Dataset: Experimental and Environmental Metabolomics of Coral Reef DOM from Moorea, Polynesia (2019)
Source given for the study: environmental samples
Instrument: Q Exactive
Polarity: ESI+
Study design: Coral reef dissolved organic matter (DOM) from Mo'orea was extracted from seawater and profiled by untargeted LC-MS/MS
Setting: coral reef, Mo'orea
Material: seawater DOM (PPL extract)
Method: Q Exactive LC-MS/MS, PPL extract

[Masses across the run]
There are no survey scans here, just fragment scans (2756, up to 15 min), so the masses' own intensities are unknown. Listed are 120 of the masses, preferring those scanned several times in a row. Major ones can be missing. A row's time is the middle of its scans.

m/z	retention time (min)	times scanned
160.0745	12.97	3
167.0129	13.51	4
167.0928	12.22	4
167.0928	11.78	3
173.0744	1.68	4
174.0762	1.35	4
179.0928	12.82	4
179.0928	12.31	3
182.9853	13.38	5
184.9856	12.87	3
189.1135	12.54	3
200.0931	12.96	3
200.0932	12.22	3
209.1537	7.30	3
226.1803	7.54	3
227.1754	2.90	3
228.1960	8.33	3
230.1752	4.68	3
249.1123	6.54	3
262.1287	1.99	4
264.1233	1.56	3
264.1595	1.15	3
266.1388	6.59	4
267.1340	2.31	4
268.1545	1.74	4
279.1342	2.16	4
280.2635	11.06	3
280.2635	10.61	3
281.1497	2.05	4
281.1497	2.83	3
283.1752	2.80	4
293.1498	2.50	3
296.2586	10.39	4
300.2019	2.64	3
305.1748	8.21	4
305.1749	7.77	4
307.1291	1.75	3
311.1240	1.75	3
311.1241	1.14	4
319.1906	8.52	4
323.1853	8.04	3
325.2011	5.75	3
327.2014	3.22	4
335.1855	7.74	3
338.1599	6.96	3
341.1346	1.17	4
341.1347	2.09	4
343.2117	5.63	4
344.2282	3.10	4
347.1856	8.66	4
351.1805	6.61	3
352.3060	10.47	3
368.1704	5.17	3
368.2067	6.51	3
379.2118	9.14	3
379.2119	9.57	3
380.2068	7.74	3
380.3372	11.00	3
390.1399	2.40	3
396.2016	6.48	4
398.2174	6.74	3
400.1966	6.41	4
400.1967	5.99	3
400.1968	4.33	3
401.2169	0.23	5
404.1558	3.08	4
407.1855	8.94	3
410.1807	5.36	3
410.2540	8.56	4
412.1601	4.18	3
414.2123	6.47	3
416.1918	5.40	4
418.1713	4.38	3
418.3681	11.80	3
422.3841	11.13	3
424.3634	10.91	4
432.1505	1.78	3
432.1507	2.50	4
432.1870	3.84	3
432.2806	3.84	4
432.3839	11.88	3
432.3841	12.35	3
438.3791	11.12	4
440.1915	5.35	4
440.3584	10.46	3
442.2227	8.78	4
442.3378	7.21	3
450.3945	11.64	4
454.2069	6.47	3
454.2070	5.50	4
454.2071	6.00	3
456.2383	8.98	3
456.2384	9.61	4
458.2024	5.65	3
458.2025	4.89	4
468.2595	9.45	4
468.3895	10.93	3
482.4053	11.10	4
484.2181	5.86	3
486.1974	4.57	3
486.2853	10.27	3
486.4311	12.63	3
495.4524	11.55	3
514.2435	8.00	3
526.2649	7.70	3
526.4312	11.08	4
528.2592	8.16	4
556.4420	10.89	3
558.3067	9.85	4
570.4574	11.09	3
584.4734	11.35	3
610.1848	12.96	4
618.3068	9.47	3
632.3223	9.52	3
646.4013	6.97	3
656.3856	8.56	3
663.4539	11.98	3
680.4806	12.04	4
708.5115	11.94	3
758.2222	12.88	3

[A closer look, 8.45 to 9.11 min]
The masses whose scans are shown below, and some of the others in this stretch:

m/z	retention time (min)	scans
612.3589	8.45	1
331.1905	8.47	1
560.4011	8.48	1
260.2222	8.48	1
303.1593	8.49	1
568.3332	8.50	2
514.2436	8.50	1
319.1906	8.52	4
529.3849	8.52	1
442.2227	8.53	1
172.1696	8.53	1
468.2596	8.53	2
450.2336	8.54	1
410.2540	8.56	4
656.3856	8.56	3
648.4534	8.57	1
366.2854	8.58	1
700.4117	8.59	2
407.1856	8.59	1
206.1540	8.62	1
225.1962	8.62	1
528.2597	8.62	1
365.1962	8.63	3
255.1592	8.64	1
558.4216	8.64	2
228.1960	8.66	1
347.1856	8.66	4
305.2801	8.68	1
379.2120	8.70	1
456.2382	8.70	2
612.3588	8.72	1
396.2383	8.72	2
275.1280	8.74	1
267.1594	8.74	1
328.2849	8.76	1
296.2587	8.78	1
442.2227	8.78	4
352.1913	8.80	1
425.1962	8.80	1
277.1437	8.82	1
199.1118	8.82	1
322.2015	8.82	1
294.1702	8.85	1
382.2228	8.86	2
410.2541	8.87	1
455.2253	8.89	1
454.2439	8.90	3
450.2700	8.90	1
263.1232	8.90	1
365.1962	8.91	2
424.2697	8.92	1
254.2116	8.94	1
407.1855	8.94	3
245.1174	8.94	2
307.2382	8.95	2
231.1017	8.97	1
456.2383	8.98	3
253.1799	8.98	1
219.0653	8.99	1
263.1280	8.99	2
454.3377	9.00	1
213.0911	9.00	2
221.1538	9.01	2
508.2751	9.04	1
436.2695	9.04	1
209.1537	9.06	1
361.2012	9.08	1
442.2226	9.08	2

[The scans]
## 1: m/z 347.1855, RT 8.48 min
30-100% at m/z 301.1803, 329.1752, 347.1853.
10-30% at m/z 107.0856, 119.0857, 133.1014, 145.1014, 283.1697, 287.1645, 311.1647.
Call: Ion formula C20H27O5+; adduct and structure open. Confidence 0.99.
Assigned peaks:
107.0856: C8H11+
119.0857: C9H11+
133.1014: C10H13+
145.1014: C11H13+
283.1697: C19H23O2+ (loss of CH2O2 + H2O)
287.1645: C18H23O3+ (loss of C2H4O2)
301.1803: C19H25O3+ (loss of CH2O2)
311.1647: C20H23O3+ (loss of 2 H2O)
329.1752: C20H25O4+ (loss of H2O)
347.1853: C20H27O5+ (precursor)

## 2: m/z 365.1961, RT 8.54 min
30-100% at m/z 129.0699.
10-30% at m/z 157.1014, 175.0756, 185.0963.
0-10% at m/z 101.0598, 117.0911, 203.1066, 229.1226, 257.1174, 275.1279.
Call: Likely formula C20H28O6 ([M+H]+, ion C20H29O6+). Confidence 0.89.
Assigned peaks:
101.0598: C5H9O2+
117.0911: C6H13O2+
129.0699: C10H9+
157.1014: C12H13+
175.0756: C11H11O2+
185.0963: C13H13O+

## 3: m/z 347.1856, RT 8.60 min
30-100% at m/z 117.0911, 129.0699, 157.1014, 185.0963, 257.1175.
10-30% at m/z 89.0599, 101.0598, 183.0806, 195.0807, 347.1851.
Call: Ion formula C20H27O5+; adduct and structure open. Confidence 1.00.
Assigned peaks:
101.0598: C5H9O2+
117.0911: C6H13O2+
129.0699: C10H9+
157.1014: C12H13+
183.0806: C13H11O+
185.0963: C13H13O+
257.1175: C16H17O3+ (loss of C4H10O2)
347.1851: C20H27O5+ (precursor)

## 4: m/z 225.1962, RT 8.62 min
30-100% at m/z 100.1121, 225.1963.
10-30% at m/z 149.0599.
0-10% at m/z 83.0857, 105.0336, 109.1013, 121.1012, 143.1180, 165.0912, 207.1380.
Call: [M+H]+ of C13H24N2O; a weak lead is Dicyclohexylurea, O=C(NC1CCCCC1)NC1CCCCC1 or something close to it. Confidence 0.69.
Chance of each structure for C13H24N2O [M+H]+:
Dicyclohexylurea, O=C(NC1CCCCC1)NC1CCCCC1 (23%)
other (77%)
Assigned peaks:
83.0857: C6H11+
100.1121: C6H14N+
105.0336: C7H5O+
109.1013: C8H13+
121.1012: C9H13+
143.1180: C7H15N2O+ (loss of C6H10)
225.1963: C13H25N2O+ (precursor)

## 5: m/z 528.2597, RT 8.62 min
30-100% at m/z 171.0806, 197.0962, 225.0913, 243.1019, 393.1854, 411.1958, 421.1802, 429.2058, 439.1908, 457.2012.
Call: Likely formula C29H34O8 ([M+NH4]+, ion C29H38NO8+). Confidence 0.94.
Assigned peaks:
171.0806: C12H11O+
197.0962: C14H13O+
225.0913: C15H13O2+
243.1019: C15H15O3+
393.1854: C28H25O2+
411.1958: C28H27O3+
429.2058: C28H29O4+
439.1908: C29H27O4+
457.2012: C29H29O5+

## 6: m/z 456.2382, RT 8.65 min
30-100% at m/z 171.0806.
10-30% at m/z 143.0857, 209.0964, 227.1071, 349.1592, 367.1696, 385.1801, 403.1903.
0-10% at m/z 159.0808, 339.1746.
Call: Likely formula C26H30O6 ([M+NH4]+, ion C26H34NO6+). Confidence 0.90.
Assigned peaks:
143.0857: C11H11+
159.0808: C11H11O+
171.0806: C12H11O+
209.0964: C15H13O+
227.1071: C15H15O2+
339.1746: C25H23O+
367.1696: C26H23O2+
385.1801: C26H25O3+
403.1903: C26H27O4+ (loss of 2 H2O + NH3)

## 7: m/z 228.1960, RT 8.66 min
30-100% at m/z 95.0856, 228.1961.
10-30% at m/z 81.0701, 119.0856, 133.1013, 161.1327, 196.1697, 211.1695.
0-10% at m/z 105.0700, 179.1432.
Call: Ion formula C13H26NO2+; adduct and structure open. Confidence 1.00.
Assigned peaks:
81.0701: C6H9+
95.0856: C7H11+
105.0700: C8H9+
119.0856: C9H11+
133.1013: C10H13+
161.1327: C12H17+
179.1432: C12H19O+
196.1697: C12H22NO+ (loss of CH4O)
211.1695: C13H23O2+ (loss of NH3)
228.1961: C13H26NO2+ (precursor)

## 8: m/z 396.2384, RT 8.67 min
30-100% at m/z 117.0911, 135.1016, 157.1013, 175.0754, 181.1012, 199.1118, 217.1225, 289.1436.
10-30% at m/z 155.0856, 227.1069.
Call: Likely formula C21H30O6 ([M+NH4]+, ion C21H34NO6+). Confidence 0.95.
Assigned peaks:
117.0911: C6H13O2+
135.1016: C6H15O3+
155.0856: C12H11+
157.1013: C12H13+
175.0754: C11H11O2+
181.1012: C14H13+
199.1118: C14H15O+
217.1225: C14H17O2+

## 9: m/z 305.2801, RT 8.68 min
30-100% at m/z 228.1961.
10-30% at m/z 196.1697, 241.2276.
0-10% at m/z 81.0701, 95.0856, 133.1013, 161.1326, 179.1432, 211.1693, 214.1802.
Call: Tentative composition C16H37N2O3+. Another ion of the same compound would help confirm this. Confidence 0.54.
Assigned peaks:
95.0856: C7H11+
161.1326: C12H17+
228.1961: C13H26NO2+
241.2276: C14H29N2O+

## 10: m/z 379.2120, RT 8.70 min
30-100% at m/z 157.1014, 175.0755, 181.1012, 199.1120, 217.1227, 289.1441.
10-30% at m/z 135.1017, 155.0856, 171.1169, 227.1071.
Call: Ion formula C21H31O6+; adduct and structure open. Confidence 1.00.
Assigned peaks:
135.1017: C6H15O3+
155.0856: C12H11+
157.1014: C12H13+
171.1169: C13H15+
175.0755: C11H11O2+
181.1012: C14H13+
199.1120: C14H15O+
217.1227: C14H17O2+
289.1441: C17H21O4+ (loss of C4H10O2)

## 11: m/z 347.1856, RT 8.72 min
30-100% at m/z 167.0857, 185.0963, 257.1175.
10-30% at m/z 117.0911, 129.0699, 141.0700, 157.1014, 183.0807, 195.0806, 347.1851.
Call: Ion formula C20H27O5+; adduct and structure open. Confidence 1.00.
Assigned peaks:
117.0911: C6H13O2+
129.0699: C10H9+
141.0700: C11H9+
157.1014: C12H13+
167.0857: C13H11+
183.0807: C13H11O+
185.0963: C13H13O+
257.1175: C16H17O3+ (loss of C4H10O2)
347.1851: C20H27O5+ (precursor)

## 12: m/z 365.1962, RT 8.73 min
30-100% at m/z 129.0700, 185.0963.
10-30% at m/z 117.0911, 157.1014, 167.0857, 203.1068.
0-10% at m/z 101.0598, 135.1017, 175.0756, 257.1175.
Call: Ion formula C20H29O6+; adduct and structure open. Confidence 1.00.
Assigned peaks:
101.0598: C5H9O2+
117.0911: C6H13O2+
129.0700: C10H9+
135.1017: C6H15O3+
157.1014: C12H13+
167.0857: C13H11+
175.0756: C11H11O2+
185.0963: C13H13O+
203.1068: C13H15O2+

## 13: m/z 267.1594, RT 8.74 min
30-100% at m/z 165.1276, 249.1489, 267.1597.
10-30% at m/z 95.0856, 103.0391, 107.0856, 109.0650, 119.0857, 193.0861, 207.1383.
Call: Ion formula C15H23O4+; adduct and structure open. Confidence 1.00.
Assigned peaks:
95.0856: C7H11+
103.0391: C4H7O3+
107.0856: C8H11+
109.0650: C7H9O+
119.0857: C9H11+
165.1276: C11H17O+
193.0861: C11H13O3+ (loss of C4H10O)
207.1383: C13H19O2+ (loss of C2H4O2)
249.1489: C15H21O3+ (loss of H2O)
267.1597: C15H23O4+ (precursor)

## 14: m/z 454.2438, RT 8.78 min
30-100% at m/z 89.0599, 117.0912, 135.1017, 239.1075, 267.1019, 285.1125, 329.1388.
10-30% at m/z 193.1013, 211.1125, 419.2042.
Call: Tentative composition C23H36NO8+. Confidence 0.56.
Assigned peaks:
89.0599: C4H9O2+
117.0912: C6H13O2+
135.1017: C6H15O3+
193.1013: C15H13+
211.1125: C15H15O+
239.1075: C16H15O2+

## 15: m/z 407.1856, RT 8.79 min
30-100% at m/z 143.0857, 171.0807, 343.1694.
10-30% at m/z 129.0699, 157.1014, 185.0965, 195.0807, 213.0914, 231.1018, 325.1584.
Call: Ion formula C25H27O5+; adduct and structure open. Confidence 1.00.
Assigned peaks:
129.0699: C10H9+
143.0857: C11H11+
157.1014: C12H13+
171.0807: C12H11O+
185.0965: C13H13O+
195.0807: C14H11O+
213.0914: C14H13O2+
231.1018: C14H15O3+
325.1584: C24H21O+
343.1694: C24H23O2+ (loss of CH2O2 + H2O)

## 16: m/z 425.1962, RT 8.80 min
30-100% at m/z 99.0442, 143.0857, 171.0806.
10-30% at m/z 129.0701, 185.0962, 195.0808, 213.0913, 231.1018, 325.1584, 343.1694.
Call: Ion formula C25H29O6+; adduct and structure open. Confidence 0.99.
Assigned peaks:
99.0442: C5H7O2+
129.0701: C10H9+
143.0857: C11H11+
171.0806: C12H11O+
185.0962: C13H13O+
195.0808: C14H11O+
213.0913: C14H13O2+
231.1018: C14H15O3+
325.1584: C24H21O+
343.1694: C24H23O2+

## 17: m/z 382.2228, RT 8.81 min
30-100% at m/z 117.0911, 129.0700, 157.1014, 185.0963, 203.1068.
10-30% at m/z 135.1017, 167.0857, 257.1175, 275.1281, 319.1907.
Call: Likely formula C20H28O6 ([M+NH4]+, ion C20H32NO6+). Confidence 0.98.
Assigned peaks:
117.0911: C6H13O2+
129.0700: C10H9+
135.1017: C6H15O3+
157.1014: C12H13+
167.0857: C13H11+
185.0963: C13H13O+
203.1068: C13H15O2+
319.1907: C19H27O4+ (loss of CH5NO2)

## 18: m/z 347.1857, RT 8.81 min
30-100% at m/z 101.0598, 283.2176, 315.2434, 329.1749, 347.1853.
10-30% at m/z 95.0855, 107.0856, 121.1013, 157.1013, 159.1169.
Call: Ion formula C20H27O5+; adduct and structure open. Confidence 1.00.
Assigned peaks:
95.0855: C7H11+
101.0598: C5H9O2+
107.0856: C8H11+
121.1013: C9H13+
157.1013: C12H13+
159.1169: C12H15+
329.1749: C20H25O4+ (loss of H2O)
347.1853: C20H27O5+ (precursor)

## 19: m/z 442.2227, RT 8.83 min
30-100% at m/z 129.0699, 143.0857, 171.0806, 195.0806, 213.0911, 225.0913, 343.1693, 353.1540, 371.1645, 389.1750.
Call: Ion formula C25H32NO6+; adduct and structure open. Confidence 0.99.
Assigned peaks:
129.0699: C10H9+
143.0857: C11H11+
171.0806: C12H11O+
195.0806: C14H11O+
213.0911: C14H13O2+
225.0913: C15H13O2+
343.1693: C24H23O2+
353.1540: C25H21O2+
371.1645: C25H23O3+
389.1750: C25H25O4+ (loss of 2 H2O + NH3)

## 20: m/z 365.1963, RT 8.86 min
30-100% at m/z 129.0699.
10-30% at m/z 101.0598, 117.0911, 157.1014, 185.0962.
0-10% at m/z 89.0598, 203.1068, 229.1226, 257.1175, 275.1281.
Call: Likely formula C20H28O6 ([M+H]+, ion C20H29O6+). Confidence 0.90.
Assigned peaks:
101.0598: C5H9O2+
117.0911: C6H13O2+
129.0699: C10H9+
157.1014: C12H13+
185.0962: C13H13O+
203.1068: C13H15O2+
229.1226: C15H17O2+

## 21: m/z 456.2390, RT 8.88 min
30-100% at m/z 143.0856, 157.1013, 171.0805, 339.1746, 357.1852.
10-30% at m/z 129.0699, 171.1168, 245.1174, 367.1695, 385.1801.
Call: Likely formula C26H30O6 ([M+NH4]+, ion C26H34NO6+). Confidence 0.99.
Assigned peaks:
129.0699: C10H9+
143.0856: C11H11+
157.1013: C12H13+
171.0805: C12H11O+
171.1168: C13H15+
245.1174: C15H17O3+
339.1746: C25H23O+
357.1852: C25H25O2+
367.1695: C26H23O2+
385.1801: C26H25O3+

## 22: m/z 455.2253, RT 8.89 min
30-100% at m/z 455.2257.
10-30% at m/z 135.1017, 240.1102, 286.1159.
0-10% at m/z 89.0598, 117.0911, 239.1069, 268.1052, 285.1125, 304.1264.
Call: Ion formula C21H36NaO9+; adduct and structure open. Another ion of the same compound would help confirm this.

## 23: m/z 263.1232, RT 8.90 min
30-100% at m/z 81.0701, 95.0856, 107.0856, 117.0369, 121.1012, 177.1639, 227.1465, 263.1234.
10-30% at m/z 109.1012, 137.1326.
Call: Tentative composition C13H24ClOS+. Confidence 0.53.
Assigned peaks:
81.0701: C6H9+
95.0856: C7H11+
107.0856: C8H11+
109.1012: C8H13+
117.0369: C5H9OS+
121.1012: C9H13+
137.1326: C10H17+
177.1639: C13H21+
227.1465: C13H23OS+ (loss of HCl)
263.1234: C13H24ClOS+ (precursor)

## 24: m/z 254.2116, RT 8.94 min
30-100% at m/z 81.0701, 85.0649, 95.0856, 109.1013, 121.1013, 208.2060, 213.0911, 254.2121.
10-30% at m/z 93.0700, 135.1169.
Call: Ion formula C15H28NO2+; adduct and structure open. Confidence 0.99.
Assigned peaks:
81.0701: C6H9+
85.0649: C5H9O+
93.0700: C7H9+
95.0856: C7H11+
109.1013: C8H13+
121.1013: C9H13+
135.1169: C10H15+
208.2060: C14H26N+ (loss of CH2O2)
254.2121: C15H28NO2+ (precursor)

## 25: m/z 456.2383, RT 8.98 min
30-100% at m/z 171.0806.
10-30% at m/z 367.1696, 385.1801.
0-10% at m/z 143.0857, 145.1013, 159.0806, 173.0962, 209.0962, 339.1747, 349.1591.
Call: Likely formula C26H30O6 ([M+NH4]+, ion C26H34NO6+). Confidence 0.91.
Assigned peaks:
143.0857: C11H11+
145.1013: C11H13+
159.0806: C11H11O+
171.0806: C12H11O+
173.0962: C12H13O+
209.0962: C15H13O+
339.1747: C25H23O+
367.1696: C26H23O2+
385.1801: C26H25O3+

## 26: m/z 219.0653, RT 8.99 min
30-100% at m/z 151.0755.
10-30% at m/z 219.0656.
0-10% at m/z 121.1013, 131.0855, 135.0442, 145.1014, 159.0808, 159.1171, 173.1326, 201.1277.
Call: Tentative composition C12H11O4+. Confidence 0.77.

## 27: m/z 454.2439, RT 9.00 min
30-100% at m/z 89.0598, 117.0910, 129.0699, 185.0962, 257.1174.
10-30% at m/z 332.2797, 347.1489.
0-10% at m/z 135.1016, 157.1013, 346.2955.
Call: Likely formula C23H32O8 ([M+NH4]+, ion C23H36NO8+). Confidence 0.96.
Assigned peaks:
89.0598: C4H9O2+
117.0910: C6H13O2+
129.0699: C10H9+
135.1016: C6H15O3+
157.1013: C12H13+
185.0962: C13H13O+

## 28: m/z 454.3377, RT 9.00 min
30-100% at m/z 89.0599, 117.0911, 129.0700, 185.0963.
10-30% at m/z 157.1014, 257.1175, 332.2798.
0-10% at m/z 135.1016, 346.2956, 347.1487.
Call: Tentative composition C22H48NO8+. Confidence 0.53.
Assigned peaks:
89.0599: C4H9O2+
117.0911: C6H13O2+
129.0700: C10H9+
135.1016: C6H15O3+
157.1014: C12H13+
185.0963: C13H13O+
332.2798: C18H38NO4+
346.2956: C19H40NO4+

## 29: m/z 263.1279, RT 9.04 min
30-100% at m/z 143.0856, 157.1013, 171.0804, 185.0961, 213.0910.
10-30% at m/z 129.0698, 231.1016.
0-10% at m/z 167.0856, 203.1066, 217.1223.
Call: Ion formula C15H19O4+; adduct and structure open. Confidence 1.00.
Assigned peaks:
129.0698: C10H9+
143.0856: C11H11+
157.1013: C12H13+
167.0856: C13H11+
171.0804: C12H11O+ (loss of C3H8O3)
185.0961: C13H13O+ (loss of C2H6O3)
203.1066: C13H15O2+ (loss of C2H4O2)
213.0910: C14H13O2+
217.1223: C14H17O2+ (loss of CH2O2)
231.1016: C14H15O3+ (loss of CH4O)

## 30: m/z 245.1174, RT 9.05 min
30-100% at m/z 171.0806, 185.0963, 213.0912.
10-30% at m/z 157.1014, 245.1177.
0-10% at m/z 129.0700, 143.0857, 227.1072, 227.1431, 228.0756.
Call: Ion formula C15H17O3+; adduct and structure open. Confidence 1.00.
Assigned peaks:
129.0700: C10H9+
143.0857: C11H11+
157.1014: C12H13+ (loss of C3H4O3)
171.0806: C12H11O+ (loss of C3H6O2)
185.0963: C13H13O+ (loss of C2H4O2)
213.0912: C14H13O2+ (loss of CH4O)
227.1072: C15H15O2+ (loss of H2O)
245.1177: C15H17O3+ (precursor)

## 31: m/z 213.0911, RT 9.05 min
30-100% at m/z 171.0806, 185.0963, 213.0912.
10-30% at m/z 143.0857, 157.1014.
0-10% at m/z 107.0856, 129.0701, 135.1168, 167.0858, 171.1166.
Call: Ion formula C14H13O2+; adduct and structure open. Confidence 1.00.
Assigned peaks:
129.0701: C10H9+ (loss of C4H4O2)
143.0857: C11H11+ (loss of C3H2O2)
157.1014: C12H13+ (loss of C2O2)
167.0858: C13H11+ (loss of CH2O2)
171.0806: C12H11O+ (loss of C2H2O)
185.0963: C13H13O+ (loss of CO)
213.0912: C14H13O2+ (precursor)

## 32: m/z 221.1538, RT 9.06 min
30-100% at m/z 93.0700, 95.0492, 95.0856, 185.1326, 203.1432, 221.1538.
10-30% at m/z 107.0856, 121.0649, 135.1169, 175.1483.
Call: Ion formula C14H21O2+; adduct and structure open. Confidence 0.99.
Assigned peaks:
93.0700: C7H9+
95.0492: C6H7O+
95.0856: C7H11+
107.0856: C8H11+
121.0649: C8H9O+
135.1169: C10H15+ (loss of C4H6O2)
175.1483: C13H19+ (loss of CH2O2)
185.1326: C14H17+ (loss of 2 H2O)
203.1432: C14H19O+ (loss of H2O)
221.1538: C14H21O2+ (precursor)

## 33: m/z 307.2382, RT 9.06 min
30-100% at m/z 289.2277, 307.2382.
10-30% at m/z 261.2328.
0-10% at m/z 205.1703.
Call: Ion formula C18H31N2O2+; adduct and structure open. Confidence 0.99.
Assigned peaks:
261.2328: C17H29N2+ (loss of CH2O2)
289.2277: C18H29N2O+ (loss of H2O)
307.2382: C18H31N2O2+ (precursor)

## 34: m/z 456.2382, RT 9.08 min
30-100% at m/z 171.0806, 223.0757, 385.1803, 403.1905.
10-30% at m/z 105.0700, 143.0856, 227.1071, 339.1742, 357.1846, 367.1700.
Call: Likely formula C26H30O6 ([M+NH4]+, ion C26H34NO6+). Confidence 0.99.
Assigned peaks:
105.0700: C8H9+
143.0856: C11H11+
171.0806: C12H11O+
223.0757: C15H11O2+
227.1071: C15H15O2+
339.1742: C25H23O+
357.1846: C25H25O2+
367.1700: C26H23O2+
385.1803: C26H25O3+
403.1905: C26H27O4+ (loss of 2 H2O + NH3)

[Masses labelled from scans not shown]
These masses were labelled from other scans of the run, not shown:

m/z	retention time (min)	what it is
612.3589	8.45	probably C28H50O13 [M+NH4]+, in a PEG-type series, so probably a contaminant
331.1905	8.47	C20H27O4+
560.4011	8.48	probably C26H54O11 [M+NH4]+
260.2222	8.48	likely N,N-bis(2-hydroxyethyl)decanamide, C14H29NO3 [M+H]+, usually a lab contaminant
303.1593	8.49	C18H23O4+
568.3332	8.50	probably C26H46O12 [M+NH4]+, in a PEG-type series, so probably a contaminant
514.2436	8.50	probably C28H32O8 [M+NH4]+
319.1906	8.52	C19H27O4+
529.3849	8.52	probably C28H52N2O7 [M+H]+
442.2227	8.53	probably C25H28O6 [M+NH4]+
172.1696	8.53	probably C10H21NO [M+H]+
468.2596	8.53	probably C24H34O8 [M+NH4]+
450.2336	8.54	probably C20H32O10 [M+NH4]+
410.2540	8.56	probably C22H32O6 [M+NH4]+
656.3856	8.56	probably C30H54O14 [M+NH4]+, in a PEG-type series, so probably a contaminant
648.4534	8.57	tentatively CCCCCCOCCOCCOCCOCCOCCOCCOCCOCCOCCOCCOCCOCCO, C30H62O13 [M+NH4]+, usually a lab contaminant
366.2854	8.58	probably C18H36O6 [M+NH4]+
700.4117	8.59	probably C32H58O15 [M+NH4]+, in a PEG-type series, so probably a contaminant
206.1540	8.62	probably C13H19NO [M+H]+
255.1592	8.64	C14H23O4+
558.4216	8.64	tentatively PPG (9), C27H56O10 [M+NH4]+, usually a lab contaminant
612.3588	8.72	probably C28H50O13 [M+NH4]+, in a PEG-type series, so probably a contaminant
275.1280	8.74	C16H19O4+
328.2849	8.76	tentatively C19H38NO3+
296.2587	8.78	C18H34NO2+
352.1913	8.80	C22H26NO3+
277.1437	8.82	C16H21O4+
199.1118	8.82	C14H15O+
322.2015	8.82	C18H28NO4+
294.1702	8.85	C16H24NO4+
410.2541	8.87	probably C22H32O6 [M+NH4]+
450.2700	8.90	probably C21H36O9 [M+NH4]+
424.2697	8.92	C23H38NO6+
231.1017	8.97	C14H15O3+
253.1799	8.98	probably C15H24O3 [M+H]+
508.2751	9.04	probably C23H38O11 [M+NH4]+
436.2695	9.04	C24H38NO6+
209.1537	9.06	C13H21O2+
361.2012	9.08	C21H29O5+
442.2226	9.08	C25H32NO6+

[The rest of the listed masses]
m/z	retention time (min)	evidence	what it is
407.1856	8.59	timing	probably [M+H-H2O]+ of the molecule that gives 442.2227 (C25H28O6)
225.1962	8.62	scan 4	tentatively Dicyclohexylurea or an isomer, C13H24N2O [M+H]+, usually a lab contaminant
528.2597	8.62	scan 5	probably C29H34O8 [M+NH4]+
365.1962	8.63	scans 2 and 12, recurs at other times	probably C20H28O6 [M+H]+ (perhaps background, or a peak's tail)
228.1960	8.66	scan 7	C13H26NO2+
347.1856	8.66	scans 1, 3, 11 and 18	C20H27O5+
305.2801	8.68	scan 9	tentatively C16H37N2O3+
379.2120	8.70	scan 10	C21H31O6+
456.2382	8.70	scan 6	probably C26H30O6 [M+NH4]+
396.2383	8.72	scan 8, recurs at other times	probably C21H30O6 [M+NH4]+ (perhaps background, or a peak's tail)
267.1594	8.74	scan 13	C15H23O4+
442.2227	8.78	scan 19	C25H32NO6+
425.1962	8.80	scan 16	C25H29O6+
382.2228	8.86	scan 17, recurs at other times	probably C20H28O6 [M+NH4]+ (perhaps background, or a peak's tail)
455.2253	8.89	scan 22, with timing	probably [M+Na]+ of the molecule that gives 450.2700 (C21H36O9)
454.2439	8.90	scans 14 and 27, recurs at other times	probably C23H32O8 [M+NH4]+ (perhaps background, or a peak's tail)
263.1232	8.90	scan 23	tentatively C13H24ClOS+
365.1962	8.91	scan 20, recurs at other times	probably C20H28O6 [M+H]+ (perhaps background, or a peak's tail)
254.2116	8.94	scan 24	C15H28NO2+
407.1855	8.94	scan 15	C25H27O5+
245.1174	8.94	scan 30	C15H17O3+
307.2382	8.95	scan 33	C18H31N2O2+
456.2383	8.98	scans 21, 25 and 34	probably C26H30O6 [M+NH4]+
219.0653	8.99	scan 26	tentatively C12H11O4+
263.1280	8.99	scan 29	C15H19O4+
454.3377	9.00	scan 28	tentatively C22H48NO8+
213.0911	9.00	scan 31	C14H13O2+
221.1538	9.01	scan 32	C14H21O2+

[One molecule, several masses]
- At 8.53 min, 2 masses probably come from one molecule, C25H28O6: 442.2227 [M+NH4]+ and 407.1856 [M+H-H2O]+.
- At 8.90 min, 2 masses probably come from one molecule, C21H36O9: 450.2700 [M+NH4]+ and 455.2253 [M+Na]+.